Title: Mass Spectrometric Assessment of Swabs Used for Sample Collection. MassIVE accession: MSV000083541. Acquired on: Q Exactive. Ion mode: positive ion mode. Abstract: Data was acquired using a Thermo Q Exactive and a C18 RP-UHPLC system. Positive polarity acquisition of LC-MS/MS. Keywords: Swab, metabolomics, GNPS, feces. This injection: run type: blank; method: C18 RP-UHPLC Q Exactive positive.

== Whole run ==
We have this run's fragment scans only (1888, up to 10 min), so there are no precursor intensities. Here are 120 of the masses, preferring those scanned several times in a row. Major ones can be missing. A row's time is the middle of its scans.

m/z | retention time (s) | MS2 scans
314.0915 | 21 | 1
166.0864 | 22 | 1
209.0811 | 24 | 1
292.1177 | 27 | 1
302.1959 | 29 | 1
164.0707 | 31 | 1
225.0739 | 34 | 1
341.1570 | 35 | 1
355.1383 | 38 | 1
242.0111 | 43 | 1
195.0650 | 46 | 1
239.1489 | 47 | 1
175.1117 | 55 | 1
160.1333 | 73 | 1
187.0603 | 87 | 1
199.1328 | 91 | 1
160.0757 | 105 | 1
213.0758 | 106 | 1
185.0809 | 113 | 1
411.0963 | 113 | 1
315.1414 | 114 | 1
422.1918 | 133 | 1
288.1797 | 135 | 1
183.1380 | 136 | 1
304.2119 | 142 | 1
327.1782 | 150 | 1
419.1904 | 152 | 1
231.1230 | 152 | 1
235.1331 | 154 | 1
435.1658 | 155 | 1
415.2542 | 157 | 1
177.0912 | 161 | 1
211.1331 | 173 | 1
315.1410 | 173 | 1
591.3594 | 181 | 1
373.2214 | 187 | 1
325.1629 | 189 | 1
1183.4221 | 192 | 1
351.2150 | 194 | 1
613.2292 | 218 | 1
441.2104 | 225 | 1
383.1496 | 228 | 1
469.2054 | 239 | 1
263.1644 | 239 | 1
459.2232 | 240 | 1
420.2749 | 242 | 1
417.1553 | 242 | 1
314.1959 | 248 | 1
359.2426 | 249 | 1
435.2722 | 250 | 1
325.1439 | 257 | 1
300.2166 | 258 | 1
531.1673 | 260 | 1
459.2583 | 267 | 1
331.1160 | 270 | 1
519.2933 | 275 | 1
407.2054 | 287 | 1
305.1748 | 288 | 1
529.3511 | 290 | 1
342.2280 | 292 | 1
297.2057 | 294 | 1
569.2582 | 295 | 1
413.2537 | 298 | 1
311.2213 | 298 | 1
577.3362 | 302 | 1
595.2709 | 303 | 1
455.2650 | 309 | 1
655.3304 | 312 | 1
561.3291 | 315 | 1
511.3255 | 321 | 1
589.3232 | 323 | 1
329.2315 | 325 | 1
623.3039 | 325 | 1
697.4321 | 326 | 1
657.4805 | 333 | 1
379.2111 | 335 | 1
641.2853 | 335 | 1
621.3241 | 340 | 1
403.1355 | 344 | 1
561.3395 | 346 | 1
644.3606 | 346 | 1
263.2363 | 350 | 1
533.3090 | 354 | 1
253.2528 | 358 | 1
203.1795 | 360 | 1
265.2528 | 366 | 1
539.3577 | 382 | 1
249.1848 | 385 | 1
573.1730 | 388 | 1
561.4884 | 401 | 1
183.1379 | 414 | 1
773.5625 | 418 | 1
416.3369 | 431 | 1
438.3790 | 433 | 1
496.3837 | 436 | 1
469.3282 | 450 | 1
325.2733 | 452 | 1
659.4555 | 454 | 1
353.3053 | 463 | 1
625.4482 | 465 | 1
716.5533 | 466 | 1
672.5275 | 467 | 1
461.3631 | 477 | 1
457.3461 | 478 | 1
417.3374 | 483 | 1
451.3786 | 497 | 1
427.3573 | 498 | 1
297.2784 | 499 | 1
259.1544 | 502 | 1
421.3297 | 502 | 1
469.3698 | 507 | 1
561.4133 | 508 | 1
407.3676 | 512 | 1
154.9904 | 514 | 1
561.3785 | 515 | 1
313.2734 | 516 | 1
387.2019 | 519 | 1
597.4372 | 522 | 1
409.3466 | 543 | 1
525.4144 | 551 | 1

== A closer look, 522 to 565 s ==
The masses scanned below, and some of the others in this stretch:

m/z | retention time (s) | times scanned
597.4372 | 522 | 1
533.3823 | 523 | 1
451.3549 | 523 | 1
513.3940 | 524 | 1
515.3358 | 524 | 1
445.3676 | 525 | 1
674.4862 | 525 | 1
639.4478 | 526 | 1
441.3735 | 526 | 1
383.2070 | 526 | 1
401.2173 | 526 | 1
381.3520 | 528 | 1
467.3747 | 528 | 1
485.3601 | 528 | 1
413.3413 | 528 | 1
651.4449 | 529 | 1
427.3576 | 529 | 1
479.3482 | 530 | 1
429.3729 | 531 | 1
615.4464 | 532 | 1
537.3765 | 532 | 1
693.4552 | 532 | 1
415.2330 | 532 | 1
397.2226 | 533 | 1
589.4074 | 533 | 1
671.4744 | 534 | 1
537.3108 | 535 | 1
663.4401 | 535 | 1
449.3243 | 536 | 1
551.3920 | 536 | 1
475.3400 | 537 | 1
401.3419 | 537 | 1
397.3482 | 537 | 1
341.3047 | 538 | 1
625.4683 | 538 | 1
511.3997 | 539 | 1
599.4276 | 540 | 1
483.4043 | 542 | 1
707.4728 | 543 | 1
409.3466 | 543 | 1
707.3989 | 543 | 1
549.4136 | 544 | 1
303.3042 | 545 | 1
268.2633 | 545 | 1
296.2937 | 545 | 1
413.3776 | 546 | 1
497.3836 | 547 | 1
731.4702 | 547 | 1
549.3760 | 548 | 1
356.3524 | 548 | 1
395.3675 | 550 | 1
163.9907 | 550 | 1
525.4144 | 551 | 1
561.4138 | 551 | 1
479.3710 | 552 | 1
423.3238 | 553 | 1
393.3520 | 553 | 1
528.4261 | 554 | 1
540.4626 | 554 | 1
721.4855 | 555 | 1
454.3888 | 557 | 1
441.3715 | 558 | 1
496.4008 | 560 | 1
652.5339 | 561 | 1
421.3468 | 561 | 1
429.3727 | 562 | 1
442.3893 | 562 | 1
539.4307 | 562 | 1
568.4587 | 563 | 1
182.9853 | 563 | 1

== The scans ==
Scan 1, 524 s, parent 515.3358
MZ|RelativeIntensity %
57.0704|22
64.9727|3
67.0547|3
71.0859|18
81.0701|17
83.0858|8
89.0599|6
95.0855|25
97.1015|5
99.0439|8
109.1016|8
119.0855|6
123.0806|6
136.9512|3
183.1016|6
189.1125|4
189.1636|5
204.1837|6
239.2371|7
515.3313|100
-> Formula candidates: C31H47O6+ 0.76. Assuming C31H47O6+: assigned product ions: 239.2371 C16H31O+, 189.1636 C14H21+, 189.1125 C9H17O4+, 183.1016 C10H15O3+, 119.0855 C9H11+, 109.1016 C8H13+, 99.0439 C5H7O2+, 97.1015 C7H13+, 95.0855 C7H11+, 83.0858 C6H11+, 81.0701 C6H9+, 71.0859 C5H11+, 67.0547 C5H7+, 57.0704 C4H9+. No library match.

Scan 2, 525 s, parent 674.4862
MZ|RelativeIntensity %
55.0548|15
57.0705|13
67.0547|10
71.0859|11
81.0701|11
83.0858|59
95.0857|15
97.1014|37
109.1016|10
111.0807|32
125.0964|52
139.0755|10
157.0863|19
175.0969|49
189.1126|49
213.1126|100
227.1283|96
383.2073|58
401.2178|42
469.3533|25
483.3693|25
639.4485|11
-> Best ion formula, uncertain: C36H68NO10+.
Peak assignments:
639.4485 C36H63O9+
483.3693 C28H51O6+
469.3533 C27H49O6+
401.2178 C20H33O8+
227.1283 C12H19O4+
213.1126 C11H17O4+
189.1126 C9H17O4+
175.0969 C8H15O4+
157.0863 C8H13O3+
139.0755 C8H11O2+
111.0807 C7H11O+
109.1016 C8H13+
97.1014 C7H13+
95.0857 C7H11+
83.0858 C6H11+
81.0701 C6H9+
71.0859 C5H11+
67.0547 C5H7+
57.0705 C4H9+
55.0548 C4H7+

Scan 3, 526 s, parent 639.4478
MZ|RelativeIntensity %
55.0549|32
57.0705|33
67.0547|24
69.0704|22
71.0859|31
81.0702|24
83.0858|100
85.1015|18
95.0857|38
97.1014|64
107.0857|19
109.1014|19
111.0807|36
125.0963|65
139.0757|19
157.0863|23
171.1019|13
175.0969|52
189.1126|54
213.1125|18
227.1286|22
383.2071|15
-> Best ion formula, uncertain: C36H63O9+.
Peak assignments:
383.2071 C20H31O7+
227.1286 C12H19O4+
213.1125 C11H17O4+
189.1126 C9H17O4+
175.0969 C8H15O4+
171.1019 C9H15O3+
157.0863 C8H13O3+
139.0757 C8H11O2+
111.0807 C7H11O+
109.1014 C8H13+
107.0857 C8H11+
97.1014 C7H13+
95.0857 C7H11+
85.1015 C6H13+
83.0858 C6H11+
81.0702 C6H9+
71.0859 C5H11+
69.0704 C5H9+
67.0547 C5H7+
57.0705 C4H9+
55.0549 C4H7+

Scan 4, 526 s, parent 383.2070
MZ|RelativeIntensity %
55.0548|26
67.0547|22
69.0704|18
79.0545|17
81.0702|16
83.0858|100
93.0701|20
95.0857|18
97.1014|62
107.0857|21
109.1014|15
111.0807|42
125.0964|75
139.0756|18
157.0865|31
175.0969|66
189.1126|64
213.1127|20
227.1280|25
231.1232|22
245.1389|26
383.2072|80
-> Best ion formula, uncertain: C20H31O7+. This scan alone may not settle the call. (p = 0.79).
Peak assignments:
383.2072 C20H31O7+ precursor
245.1389 C12H21O5+
231.1232 C11H19O5+
227.1280 C12H19O4+
213.1127 C11H17O4+
189.1126 C9H17O4+
175.0969 C8H15O4+
157.0865 C8H13O3+
139.0756 C8H11O2+
111.0807 C7H11O+
109.1014 C8H13+
107.0857 C8H11+
97.1014 C7H13+
95.0857 C7H11+
93.0701 C7H9+
83.0858 C6H11+
81.0702 C6H9+
79.0545 C6H7+
69.0704 C5H9+
67.0547 C5H7+
55.0548 C4H7+

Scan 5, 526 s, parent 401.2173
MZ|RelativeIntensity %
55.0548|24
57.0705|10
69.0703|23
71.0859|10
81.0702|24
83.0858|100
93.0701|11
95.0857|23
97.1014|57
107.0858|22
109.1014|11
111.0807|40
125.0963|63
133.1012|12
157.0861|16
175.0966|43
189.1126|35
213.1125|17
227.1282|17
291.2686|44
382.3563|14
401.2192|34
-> Best ion formula, uncertain: C20H33O8+. (p = 0.70).
Peak assignments:
401.2192 C20H33O8+ precursor
227.1282 C12H19O4+
213.1125 C11H17O4+
189.1126 C9H17O4+
175.0966 C8H15O4+
157.0861 C8H13O3+
111.0807 C7H11O+
109.1014 C8H13+
107.0858 C8H11+
97.1014 C7H13+
95.0857 C7H11+
93.0701 C7H9+
83.0858 C6H11+
81.0702 C6H9+
71.0859 C5H11+
69.0703 C5H9+
57.0705 C4H9+
55.0548 C4H7+

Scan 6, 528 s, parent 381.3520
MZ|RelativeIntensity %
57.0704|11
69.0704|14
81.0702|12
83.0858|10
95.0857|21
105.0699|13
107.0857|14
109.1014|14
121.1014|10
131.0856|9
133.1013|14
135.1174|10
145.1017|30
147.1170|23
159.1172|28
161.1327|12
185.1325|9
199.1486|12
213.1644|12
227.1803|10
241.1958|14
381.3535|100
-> C28H45+; most likely C28H48O2 as [M+H-2H2O]+. No structure assigned. (p = 0.83).
Peak assignments:
381.3535 C28H45+ precursor
241.1958 C18H25+
227.1803 C17H23+
213.1644 C16H21+
199.1486 C15H19+
185.1325 C14H17+
161.1327 C12H17+
159.1172 C12H15+
147.1170 C11H15+
145.1017 C11H13+
135.1174 C10H15+
131.0856 C10H11+
109.1014 C8H13+
107.0857 C8H11+
105.0699 C8H9+
95.0857 C7H11+
83.0858 C6H11+
81.0702 C6H9+
69.0704 C5H9+
57.0704 C4H9+

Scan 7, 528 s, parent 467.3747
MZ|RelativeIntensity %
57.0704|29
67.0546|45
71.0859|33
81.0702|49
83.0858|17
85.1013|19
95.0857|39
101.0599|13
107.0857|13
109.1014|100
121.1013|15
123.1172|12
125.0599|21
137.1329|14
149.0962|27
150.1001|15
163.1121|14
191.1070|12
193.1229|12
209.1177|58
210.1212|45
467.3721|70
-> Fragments with one fitting formula: 163.1121 C11H15O+, 137.1329 C10H17+, 125.0599 C7H9O2+, 123.1172 C9H15+, 109.1014 C8H13+, 107.0857 C8H11+, 101.0599 C5H9O2+, 95.0857 C7H11+, 85.1013 C6H13+, 83.0858 C6H11+, 81.0702 C6H9+, 71.0859 C5H11+, 67.0546 C5H7+, 57.0704 C4H9+. Formula candidates: C28H51O5+ 0.37. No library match.

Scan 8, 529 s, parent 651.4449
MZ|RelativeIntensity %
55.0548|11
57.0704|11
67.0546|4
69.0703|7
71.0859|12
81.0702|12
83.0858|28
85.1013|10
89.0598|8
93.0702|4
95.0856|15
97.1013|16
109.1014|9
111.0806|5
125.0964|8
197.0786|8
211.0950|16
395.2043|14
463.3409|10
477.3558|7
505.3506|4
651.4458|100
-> Best ion formula, uncertain: C35H64NaO9+.
Peak assignments:
651.4458 C35H64NaO9+ precursor
505.3506 C28H50NaO6+
395.2043 C19H32NaO7+
211.0950 C9H16NaO4+
197.0786 C8H14NaO4+
111.0806 C7H11O+
109.1014 C8H13+
97.1013 C7H13+
95.0856 C7H11+
93.0702 C7H9+
85.1013 C6H13+
83.0858 C6H11+
81.0702 C6H9+
71.0859 C5H11+
69.0703 C5H9+
67.0546 C5H7+
57.0704 C4H9+
55.0548 C4H7+

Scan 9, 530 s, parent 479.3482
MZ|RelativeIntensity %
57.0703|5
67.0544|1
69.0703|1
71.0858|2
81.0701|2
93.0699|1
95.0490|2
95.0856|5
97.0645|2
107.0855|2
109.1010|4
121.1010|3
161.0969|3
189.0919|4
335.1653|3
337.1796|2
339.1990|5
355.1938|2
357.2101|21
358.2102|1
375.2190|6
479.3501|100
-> Best ion formula, uncertain: C30H48NaO3+. This scan alone may not settle the call.

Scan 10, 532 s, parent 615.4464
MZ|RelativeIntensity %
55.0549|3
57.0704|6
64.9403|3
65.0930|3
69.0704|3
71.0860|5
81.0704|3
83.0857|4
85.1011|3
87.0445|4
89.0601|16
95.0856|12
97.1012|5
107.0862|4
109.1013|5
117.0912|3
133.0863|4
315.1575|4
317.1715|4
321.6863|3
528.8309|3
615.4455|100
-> Best ion formula, uncertain: C32H64NaO9+. This ion alone may not settle the call. (p = 0.59).
Peak assignments:
615.4455 C32H64NaO9+ precursor
117.0912 C6H13O2+
109.1013 C8H13+
107.0862 C8H11+
97.1012 C7H13+
95.0856 C7H11+
87.0445 C4H7O2+
85.1011 C6H13+
83.0857 C6H11+
81.0704 C6H9+
71.0860 C5H11+
69.0704 C5H9+
57.0704 C4H9+
55.0549 C4H7+

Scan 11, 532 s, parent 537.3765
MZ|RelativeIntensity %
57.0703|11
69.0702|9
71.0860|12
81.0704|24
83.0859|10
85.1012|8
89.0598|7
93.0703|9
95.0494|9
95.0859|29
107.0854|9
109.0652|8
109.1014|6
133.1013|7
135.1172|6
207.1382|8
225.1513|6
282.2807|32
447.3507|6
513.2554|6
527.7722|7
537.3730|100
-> Fragments with one fitting formula: 135.1172 C10H15+, 109.1014 C8H13+, 109.0652 C7H9O+, 107.0854 C8H11+, 95.0859 C7H11+, 95.0494 C6H7O+, 93.0703 C7H9+, 89.0598 C4H9O2+, 85.1012 C6H13+, 83.0859 C6H11+, 81.0704 C6H9+, 71.0860 C5H11+, 69.0702 C5H9+, 57.0703 C4H9+. Possible markers: 89.0598 (polyethylene glycol unit). No confident formula. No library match.

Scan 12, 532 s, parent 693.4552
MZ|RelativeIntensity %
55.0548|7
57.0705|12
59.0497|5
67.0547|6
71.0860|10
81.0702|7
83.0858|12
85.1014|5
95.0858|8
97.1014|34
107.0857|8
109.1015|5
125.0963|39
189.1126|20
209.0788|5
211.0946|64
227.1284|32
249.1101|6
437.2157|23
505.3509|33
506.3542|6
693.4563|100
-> Best ion formula, uncertain: C37H66NaO10+.
Peak assignments:
693.4563 C37H66NaO10+ precursor
437.2157 C21H34NaO8+
249.1101 C12H18NaO4+
227.1284 C12H19O4+
211.0946 C9H16NaO4+
209.0788 C9H14NaO4+
189.1126 C9H17O4+
109.1015 C8H13+
107.0857 C8H11+
97.1014 C7H13+
95.0858 C7H11+
85.1014 C6H13+
83.0858 C6H11+
81.0702 C6H9+
71.0860 C5H11+
67.0547 C5H7+
59.0497 C3H7O+
57.0705 C4H9+
55.0548 C4H7+

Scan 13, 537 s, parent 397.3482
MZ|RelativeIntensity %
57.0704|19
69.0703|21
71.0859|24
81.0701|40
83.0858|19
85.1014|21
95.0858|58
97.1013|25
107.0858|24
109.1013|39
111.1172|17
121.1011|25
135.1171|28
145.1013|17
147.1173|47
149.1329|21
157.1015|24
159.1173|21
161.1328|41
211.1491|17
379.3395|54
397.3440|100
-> Precursor loses H2O to 379.3395. Fragments with one fitting formula: 161.1328 C12H17+, 159.1173 C12H15+, 157.1015 C12H13+, 149.1329 C11H17+, 147.1173 C11H15+, 145.1013 C11H13+, 135.1171 C10H15+, 111.1172 C8H15+, 109.1013 C8H13+, 107.0858 C8H11+, 97.1013 C7H13+, 95.0858 C7H11+, 85.1014 C6H13+, 83.0858 C6H11+, 81.0701 C6H9+, 71.0859 C5H11+, 69.0703 C5H9+, 57.0704 C4H9+. No confident formula. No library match.

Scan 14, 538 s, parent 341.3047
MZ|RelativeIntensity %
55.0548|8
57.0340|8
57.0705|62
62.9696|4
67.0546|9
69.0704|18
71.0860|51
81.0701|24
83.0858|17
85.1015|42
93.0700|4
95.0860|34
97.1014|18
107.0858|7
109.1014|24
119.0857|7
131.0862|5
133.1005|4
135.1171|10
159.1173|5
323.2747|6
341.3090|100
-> Formula candidates: C21H41O3+ 0.90. Assuming C21H41O3+: peaks explained: 159.1173 C12H15+, 135.1171 C10H15+, 131.0862 C10H11+, 119.0857 C9H11+, 109.1014 C8H13+, 107.0858 C8H11+, 97.1014 C7H13+, 95.0860 C7H11+, 93.0700 C7H9+, 85.1015 C6H13+, 83.0858 C6H11+, 81.0701 C6H9+, 71.0860 C5H11+, 69.0704 C5H9+, 67.0546 C5H7+, 57.0705 C4H9+, 57.0340 C3H5O+, 55.0548 C4H7+. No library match.

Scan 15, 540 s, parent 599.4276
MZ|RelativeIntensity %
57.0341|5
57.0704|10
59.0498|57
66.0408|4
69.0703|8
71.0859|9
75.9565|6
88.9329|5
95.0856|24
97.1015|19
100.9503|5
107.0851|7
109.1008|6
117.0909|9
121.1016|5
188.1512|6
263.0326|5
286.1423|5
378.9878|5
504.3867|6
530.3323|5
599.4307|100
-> Fragments with one fitting formula: 109.1008 C8H13+, 107.0851 C8H11+, 97.1015 C7H13+, 95.0856 C7H11+, 71.0859 C5H11+, 69.0703 C5H9+, 59.0498 C3H7O+, 57.0704 C4H9+, 57.0341 C3H5O+. Formula candidates: C32H59N2O8+ 0.19. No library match.

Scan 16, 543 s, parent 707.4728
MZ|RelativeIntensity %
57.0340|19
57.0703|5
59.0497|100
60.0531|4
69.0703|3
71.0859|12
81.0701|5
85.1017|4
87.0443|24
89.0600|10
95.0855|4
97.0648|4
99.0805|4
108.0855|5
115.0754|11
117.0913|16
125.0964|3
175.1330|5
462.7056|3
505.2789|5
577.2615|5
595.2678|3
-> Formula candidates: C40H67O10+ 0.53. The first would be C40H66O10 as [M+H]+. Assuming C40H67O10+: peaks explained: 505.2789 C28H41O8+, 175.1330 C9H19O3+, 117.0913 C6H13O2+, 115.0754 C6H11O2+, 99.0805 C6H11O+, 87.0443 C4H7O2+, 85.1017 C6H13+, 81.0701 C6H9+, 71.0859 C5H11+, 59.0497 C3H7O+, 57.0703 C4H9+, 57.0340 C3H5O+. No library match.

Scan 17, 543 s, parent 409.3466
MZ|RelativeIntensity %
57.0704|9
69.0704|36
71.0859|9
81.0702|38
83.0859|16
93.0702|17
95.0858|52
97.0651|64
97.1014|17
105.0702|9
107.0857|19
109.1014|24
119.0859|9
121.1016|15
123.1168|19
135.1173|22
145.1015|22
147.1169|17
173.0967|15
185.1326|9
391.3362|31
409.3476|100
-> Composition C29H45O+; not identified further. (p = 1.00). Class: Steroids and steroid derivatives.
Peak assignments:
409.3476 C29H45O+ precursor
391.3362 C29H43+
185.1326 C14H17+
173.0967 C12H13O+
147.1169 C11H15+
145.1015 C11H13+
135.1173 C10H15+
123.1168 C9H15+
119.0859 C9H11+
109.1014 C8H13+
107.0857 C8H11+
105.0702 C8H9+
97.1014 C7H13+
97.0651 C6H9O+
95.0858 C7H11+
93.0702 C7H9+
83.0859 C6H11+
81.0702 C6H9+
71.0859 C5H11+
69.0704 C5H9+
57.0704 C4H9+

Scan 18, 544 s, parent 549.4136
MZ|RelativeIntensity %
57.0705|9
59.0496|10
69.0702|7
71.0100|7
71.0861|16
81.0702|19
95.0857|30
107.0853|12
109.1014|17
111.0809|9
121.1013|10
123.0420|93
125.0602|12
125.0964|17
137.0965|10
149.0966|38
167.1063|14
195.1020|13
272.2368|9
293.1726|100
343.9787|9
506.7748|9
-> Fragments with one fitting formula: 149.0966 C10H13O+, 137.0965 C9H13O+, 125.0602 C7H9O2+, 111.0809 C7H11O+, 109.1014 C8H13+, 107.0853 C8H11+, 95.0857 C7H11+, 81.0702 C6H9+, 71.0861 C5H11+, 69.0702 C5H9+, 59.0496 C3H7O+, 57.0705 C4H9+. No confident formula. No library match.

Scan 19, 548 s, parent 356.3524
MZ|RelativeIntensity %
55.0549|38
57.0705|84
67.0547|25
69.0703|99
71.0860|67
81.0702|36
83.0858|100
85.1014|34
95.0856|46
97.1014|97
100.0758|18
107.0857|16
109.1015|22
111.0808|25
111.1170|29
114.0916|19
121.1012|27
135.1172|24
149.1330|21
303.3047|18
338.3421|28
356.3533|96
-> C22H46NO2+; most likely C22H45NO2 as [M+H]+. No structure assigned. (p = 0.92). Class: Fatty Acyls.
Peak assignments:
356.3533 C22H46NO2+ precursor
338.3421 C22H44NO+
303.3047 C22H39+
149.1330 C11H17+
135.1172 C10H15+
114.0916 C6H12NO+
111.1170 C8H15+
111.0808 C7H11O+
109.1015 C8H13+
107.0857 C8H11+
100.0758 C5H10NO+
97.1014 C7H13+
95.0856 C7H11+
85.1014 C6H13+
83.0858 C6H11+
81.0702 C6H9+
71.0860 C5H11+
69.0703 C5H9+
67.0547 C5H7+
57.0705 C4H9+
55.0549 C4H7+

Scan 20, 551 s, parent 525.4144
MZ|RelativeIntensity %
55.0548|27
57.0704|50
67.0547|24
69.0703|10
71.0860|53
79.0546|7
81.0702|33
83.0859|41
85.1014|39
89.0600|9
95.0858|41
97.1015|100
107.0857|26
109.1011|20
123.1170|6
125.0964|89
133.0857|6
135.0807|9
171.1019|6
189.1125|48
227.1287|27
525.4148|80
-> Best ion formula, uncertain: C31H57O6+. This ion alone may not settle the call. (p = 0.63).
Peak assignments:
525.4148 C31H57O6+ precursor
227.1287 C12H19O4+
189.1125 C9H17O4+
171.1019 C9H15O3+
123.1170 C9H15+
109.1011 C8H13+
107.0857 C8H11+
97.1015 C7H13+
95.0858 C7H11+
85.1014 C6H13+
83.0859 C6H11+
81.0702 C6H9+
79.0546 C6H7+
71.0860 C5H11+
69.0703 C5H9+
67.0547 C5H7+
57.0704 C4H9+
55.0548 C4H7+

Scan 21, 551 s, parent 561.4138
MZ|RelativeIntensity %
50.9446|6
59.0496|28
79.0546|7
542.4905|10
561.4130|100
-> Best ion formula, uncertain: C34H57O6+. (p = 0.67).
Candidates for C34H56O6 [M+H]+, with the chance of each:
CC(C1CCC1)C(O)C(O)C(C)C1CCC2C3CC4(OCCO4)C4CC5OC(C)(C)OC5CC4(C)C3CCC12C, p=0.15
not listed, p=0.85
Peak assignments:
561.4130 C34H57O6+ precursor
79.0546 C6H7+
59.0496 C3H7O+

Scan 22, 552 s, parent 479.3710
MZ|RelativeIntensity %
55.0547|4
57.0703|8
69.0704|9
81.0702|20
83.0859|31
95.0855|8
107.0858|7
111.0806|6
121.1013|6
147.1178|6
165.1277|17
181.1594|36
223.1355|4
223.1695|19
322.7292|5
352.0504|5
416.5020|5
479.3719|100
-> Fragments with one fitting formula: 165.1277 C11H17O+, 147.1178 C11H15+, 111.0806 C7H11O+, 107.0858 C8H11+, 95.0855 C7H11+, 83.0859 C6H11+, 81.0702 C6H9+, 69.0704 C5H9+, 57.0703 C4H9+, 55.0547 C4H7+. Formula candidates: C29H51O5+ 0.38; C27H52NaO5+ 0.09. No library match.

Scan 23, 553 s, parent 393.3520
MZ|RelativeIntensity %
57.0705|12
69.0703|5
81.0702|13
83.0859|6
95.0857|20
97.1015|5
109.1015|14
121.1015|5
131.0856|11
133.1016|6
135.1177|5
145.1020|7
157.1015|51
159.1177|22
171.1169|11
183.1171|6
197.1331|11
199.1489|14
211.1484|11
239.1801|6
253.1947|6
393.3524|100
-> Best ion formula, uncertain: C29H45+. This ion alone may not settle the call. (p = 0.86).
Peak assignments:
393.3524 C29H45+ precursor
253.1947 C19H25+
239.1801 C18H23+
211.1484 C16H19+
199.1489 C15H19+
197.1331 C15H17+
183.1171 C14H15+
171.1169 C13H15+
159.1177 C12H15+
157.1015 C12H13+
145.1020 C11H13+
135.1177 C10H15+
131.0856 C10H11+
109.1015 C8H13+
97.1015 C7H13+
95.0857 C7H11+
83.0859 C6H11+
81.0702 C6H9+
69.0703 C5H9+
57.0705 C4H9+

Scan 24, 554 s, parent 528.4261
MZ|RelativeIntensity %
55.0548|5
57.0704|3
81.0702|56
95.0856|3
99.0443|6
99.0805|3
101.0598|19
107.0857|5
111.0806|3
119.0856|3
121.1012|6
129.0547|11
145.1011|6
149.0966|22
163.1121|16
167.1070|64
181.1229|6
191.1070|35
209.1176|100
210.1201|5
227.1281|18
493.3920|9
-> Composition C30H58NO6+; not identified further. (p = 0.98).
Peak assignments:
493.3920 C30H53O5+
227.1281 C12H19O4+
209.1176 C12H17O3+
191.1070 C12H15O2+
181.1229 C11H17O2+
167.1070 C10H15O2+
163.1121 C11H15O+
149.0966 C10H13O+
145.1011 C11H13+
129.0547 C6H9O3+
107.0857 C8H11+
101.0598 C5H9O2+
99.0443 C5H7O2+
81.0702 C6H9+
55.0548 C4H7+

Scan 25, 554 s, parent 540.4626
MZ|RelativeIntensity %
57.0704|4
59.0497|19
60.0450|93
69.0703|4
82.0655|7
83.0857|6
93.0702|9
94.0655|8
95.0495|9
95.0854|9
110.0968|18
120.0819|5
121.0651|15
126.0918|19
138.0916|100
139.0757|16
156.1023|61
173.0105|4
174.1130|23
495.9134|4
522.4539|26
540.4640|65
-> Formula C32H61NO5 ([M+H]+), rings plus double bonds: 3. No structure assigned.
Peak assignments:
540.4640 C32H62NO5+ precursor
522.4539 C32H60NO4+
174.1130 C8H16NO3+
156.1023 C8H14NO2+
139.0757 C8H11O2+
138.0916 C8H12NO+
126.0918 C7H12NO+
121.0651 C8H9O+
120.0819 C8H10N+
110.0968 C7H12N+
95.0854 C7H11+
95.0495 C6H7O+
94.0655 C6H8N+
93.0702 C7H9+
83.0857 C6H11+
82.0655 C5H8N+
60.0450 C2H6NO+
59.0497 C3H7O+
57.0704 C4H9+

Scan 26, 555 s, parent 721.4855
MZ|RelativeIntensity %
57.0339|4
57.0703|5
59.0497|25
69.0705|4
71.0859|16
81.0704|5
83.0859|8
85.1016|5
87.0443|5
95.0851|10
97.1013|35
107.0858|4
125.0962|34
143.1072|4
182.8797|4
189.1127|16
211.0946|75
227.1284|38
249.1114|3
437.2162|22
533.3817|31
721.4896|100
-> Best ion formula, uncertain: C39H70NaO10+.
Peak assignments:
721.4896 C39H70NaO10+ precursor
533.3817 C30H54NaO6+
437.2162 C21H34NaO8+
227.1284 C12H19O4+
211.0946 C9H16NaO4+
189.1127 C9H17O4+
143.1072 C8H15O2+
107.0858 C8H11+
97.1013 C7H13+
95.0851 C7H11+
87.0443 C4H7O2+
85.1016 C6H13+
83.0859 C6H11+
81.0704 C6H9+
71.0859 C5H11+
69.0705 C5H9+
59.0497 C3H7O+
57.0703 C4H9+
57.0339 C3H5O+

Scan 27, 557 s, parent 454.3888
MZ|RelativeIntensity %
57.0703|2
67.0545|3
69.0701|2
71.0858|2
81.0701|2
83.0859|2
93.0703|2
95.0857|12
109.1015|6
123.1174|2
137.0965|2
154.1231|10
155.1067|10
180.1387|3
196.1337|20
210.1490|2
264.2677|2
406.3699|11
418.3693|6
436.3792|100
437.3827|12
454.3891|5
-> Composition C27H52NO4+; not identified further. (p = 1.00).
Peak assignments:
454.3891 C27H52NO4+ precursor
436.3792 C27H50NO3+
418.3693 C27H48NO2+
406.3699 C26H48NO2+
196.1337 C11H18NO2+
155.1067 C9H15O2+
154.1231 C9H16NO+
109.1015 C8H13+
95.0857 C7H11+

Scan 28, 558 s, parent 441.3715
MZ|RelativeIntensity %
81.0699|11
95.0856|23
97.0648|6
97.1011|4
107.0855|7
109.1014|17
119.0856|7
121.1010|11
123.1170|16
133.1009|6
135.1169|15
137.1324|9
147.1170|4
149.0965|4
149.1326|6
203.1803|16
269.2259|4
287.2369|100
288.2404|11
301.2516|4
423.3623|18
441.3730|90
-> C30H49O2+; most likely C30H48O2 as [M+H]+. No structure assigned. (p = 0.93).
Peak assignments:
441.3730 C30H49O2+ precursor
423.3623 C30H47O+
287.2369 C20H31O+
203.1803 C15H23+
149.1326 C11H17+
137.1324 C10H17+
135.1169 C10H15+
123.1170 C9H15+
119.0856 C9H11+
109.1014 C8H13+
107.0855 C8H11+
97.0648 C6H9O+
95.0856 C7H11+
81.0699 C6H9+

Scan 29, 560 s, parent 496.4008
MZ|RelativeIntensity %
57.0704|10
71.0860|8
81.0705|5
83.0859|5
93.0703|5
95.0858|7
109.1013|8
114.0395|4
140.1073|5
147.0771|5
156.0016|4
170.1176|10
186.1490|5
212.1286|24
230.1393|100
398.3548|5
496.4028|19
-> Formula candidates: C29H54NO5+ 0.74. Assuming C29H54NO5+: assigned ions: 230.1393 C11H20NO4+, 212.1286 C11H18NO3+, 186.1490 C10H20NO2+, 170.1176 C9H16NO2+, 140.1073 C8H14NO+, 109.1013 C8H13+, 95.0858 C7H11+, 93.0703 C7H9+, 83.0859 C6H11+, 81.0705 C6H9+, 71.0860 C5H11+, 57.0704 C4H9+. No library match.

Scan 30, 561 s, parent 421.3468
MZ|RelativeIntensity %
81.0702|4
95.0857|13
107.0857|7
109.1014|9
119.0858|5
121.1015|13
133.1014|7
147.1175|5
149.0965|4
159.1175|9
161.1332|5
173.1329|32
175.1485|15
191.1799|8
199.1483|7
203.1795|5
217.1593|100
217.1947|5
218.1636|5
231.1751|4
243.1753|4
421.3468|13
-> Composition C30H45O+; not identified further. (p = 0.98).
Peak assignments:
421.3468 C30H45O+ precursor
231.1751 C16H23O+
217.1947 C16H25+
217.1593 C15H21O+
203.1795 C15H23+
199.1483 C15H19+
191.1799 C14H23+
175.1485 C13H19+
173.1329 C13H17+
161.1332 C12H17+
159.1175 C12H15+
149.0965 C10H13O+
147.1175 C11H15+
119.0858 C9H11+
109.1014 C8H13+
107.0857 C8H11+
95.0857 C7H11+
81.0702 C6H9+

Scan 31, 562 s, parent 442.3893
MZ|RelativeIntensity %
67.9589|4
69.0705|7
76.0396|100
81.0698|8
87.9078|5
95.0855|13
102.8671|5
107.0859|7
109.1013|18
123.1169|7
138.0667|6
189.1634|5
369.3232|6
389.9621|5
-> Best ion formula, uncertain: C26H52NO4+. (p = 0.87).
Candidates, with the chance of each:
2-[(2S,6S)-2,6-dihydroxyhenicosyl]-2,3-dihydropyran-6-one, CCCCCCCCCCCCCCCC(O)CCCC(O)CC1CC=CC(=O)O1 as [M+NH4]+, p=0.05
CCCCCCCCCCCCCCCCCCCCCCC(O)C(=O)NCC(=O)O as [M+H]+ (in silico), p=0.04
2-[(4R,6S)-4,6-dihydroxyhenicosyl]-2,3-dihydropyran-6-one, CCCCCCCCCCCCCCCC(O)CC(O)CCCC1CC=CC(=O)O1 as [M+NH4]+, p=0.04
not listed, p=0.87
Peak assignments:
189.1634 C14H21+
123.1169 C9H15+
109.1013 C8H13+
107.0859 C8H11+
95.0855 C7H11+
81.0698 C6H9+
76.0396 C2H6NO2+
69.0705 C5H9+

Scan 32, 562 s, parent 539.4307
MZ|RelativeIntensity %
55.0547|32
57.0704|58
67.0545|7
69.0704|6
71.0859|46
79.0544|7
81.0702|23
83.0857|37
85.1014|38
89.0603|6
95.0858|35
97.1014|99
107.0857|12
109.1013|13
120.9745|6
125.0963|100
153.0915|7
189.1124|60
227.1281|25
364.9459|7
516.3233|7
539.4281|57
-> Formula candidates: C32H59O6+ 0.88. The first would be C32H58O6 as [M+H]+. Assuming C32H59O6+: assigned product ions: 227.1281 C12H19O4+, 189.1124 C9H17O4+, 153.0915 C9H13O2+, 109.1013 C8H13+, 107.0857 C8H11+, 97.1014 C7H13+, 95.0858 C7H11+, 85.1014 C6H13+, 83.0857 C6H11+, 81.0702 C6H9+, 79.0544 C6H7+, 71.0859 C5H11+, 69.0704 C5H9+, 67.0545 C5H7+, 57.0704 C4H9+, 55.0547 C4H7+. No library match.

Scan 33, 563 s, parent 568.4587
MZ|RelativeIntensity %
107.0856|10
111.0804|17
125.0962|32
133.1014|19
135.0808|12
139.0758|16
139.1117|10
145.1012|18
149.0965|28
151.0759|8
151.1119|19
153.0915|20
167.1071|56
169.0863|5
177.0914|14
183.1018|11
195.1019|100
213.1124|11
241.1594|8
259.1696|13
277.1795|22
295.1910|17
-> C33H62NO6+; most likely C33H58O6 as [M+NH4]+. No structure assigned. (p = 0.97).
Peak assignments:
295.1910 C17H27O4+
277.1795 C17H25O3+
259.1696 C17H23O2+
241.1594 C17H21O+
213.1124 C11H17O4+
195.1019 C11H15O3+
183.1018 C10H15O3+
177.0914 C11H13O2+
169.0863 C9H13O3+
167.1071 C10H15O2+
153.0915 C9H13O2+
151.1119 C10H15O+
151.0759 C9H11O2+
149.0965 C10H13O+
145.1012 C11H13+
139.1117 C9H15O+
139.0758 C8H11O2+
111.0804 C7H11O+
107.0856 C8H11+

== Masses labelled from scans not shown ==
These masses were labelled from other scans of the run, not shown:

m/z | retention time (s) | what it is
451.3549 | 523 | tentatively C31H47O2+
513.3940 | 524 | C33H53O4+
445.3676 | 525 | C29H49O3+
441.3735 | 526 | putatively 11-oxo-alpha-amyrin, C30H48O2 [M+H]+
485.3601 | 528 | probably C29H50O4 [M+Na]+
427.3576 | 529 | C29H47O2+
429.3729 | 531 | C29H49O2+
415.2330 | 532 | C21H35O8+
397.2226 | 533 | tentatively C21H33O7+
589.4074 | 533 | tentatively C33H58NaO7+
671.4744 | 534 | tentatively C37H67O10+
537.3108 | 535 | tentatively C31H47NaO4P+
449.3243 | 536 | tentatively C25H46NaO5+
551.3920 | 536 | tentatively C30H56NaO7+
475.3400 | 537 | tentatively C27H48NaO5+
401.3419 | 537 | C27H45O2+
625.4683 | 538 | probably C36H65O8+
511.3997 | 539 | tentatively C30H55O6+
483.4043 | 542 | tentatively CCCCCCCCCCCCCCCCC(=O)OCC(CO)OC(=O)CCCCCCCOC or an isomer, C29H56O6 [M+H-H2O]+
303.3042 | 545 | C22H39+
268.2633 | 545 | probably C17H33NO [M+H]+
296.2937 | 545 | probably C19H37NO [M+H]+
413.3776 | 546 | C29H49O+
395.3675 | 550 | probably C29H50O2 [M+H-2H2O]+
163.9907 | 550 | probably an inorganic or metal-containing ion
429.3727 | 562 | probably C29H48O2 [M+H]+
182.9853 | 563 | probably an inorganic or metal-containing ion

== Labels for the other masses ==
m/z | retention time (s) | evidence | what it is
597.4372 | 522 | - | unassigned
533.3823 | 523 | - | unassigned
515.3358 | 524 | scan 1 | unassigned
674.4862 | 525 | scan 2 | tentatively C36H68NO10+
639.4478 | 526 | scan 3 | tentatively C36H63O9+
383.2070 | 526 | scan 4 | tentatively C20H31O7+
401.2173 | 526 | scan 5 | tentatively C20H33O8+
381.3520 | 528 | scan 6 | probably C28H48O2 [M+H-2H2O]+
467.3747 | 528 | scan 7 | unassigned
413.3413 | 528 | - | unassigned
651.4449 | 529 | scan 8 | tentatively C35H64NaO9+
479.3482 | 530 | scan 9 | tentatively C30H48NaO3+
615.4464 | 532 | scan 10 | tentatively C32H64NaO9+
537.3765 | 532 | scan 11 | unassigned
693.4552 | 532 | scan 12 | tentatively C37H66NaO10+
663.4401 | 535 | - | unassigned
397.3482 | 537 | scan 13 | unassigned
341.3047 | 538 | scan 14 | unassigned
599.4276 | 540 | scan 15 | unassigned
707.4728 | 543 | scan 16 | unassigned
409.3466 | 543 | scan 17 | C29H45O+
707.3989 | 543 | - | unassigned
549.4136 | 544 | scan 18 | unassigned
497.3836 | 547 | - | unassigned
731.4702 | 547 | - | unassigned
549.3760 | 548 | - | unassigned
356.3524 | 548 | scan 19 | probably C22H45NO2 [M+H]+
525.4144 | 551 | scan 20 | tentatively C31H57O6+
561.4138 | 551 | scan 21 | tentatively C34H57O6+
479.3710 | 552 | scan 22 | unassigned
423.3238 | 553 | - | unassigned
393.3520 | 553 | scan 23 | tentatively C29H45+
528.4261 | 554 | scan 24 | C30H58NO6+
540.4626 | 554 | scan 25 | probably C32H61NO5 [M+H]+
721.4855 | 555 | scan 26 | tentatively C39H70NaO10+
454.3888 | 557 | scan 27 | C27H52NO4+
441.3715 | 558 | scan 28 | probably C30H48O2 [M+H]+
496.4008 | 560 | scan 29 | unassigned
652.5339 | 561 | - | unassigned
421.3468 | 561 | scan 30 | C30H45O+
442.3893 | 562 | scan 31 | tentatively C26H52NO4+
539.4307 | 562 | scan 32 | unassigned
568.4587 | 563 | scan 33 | probably C33H58O6 [M+NH4]+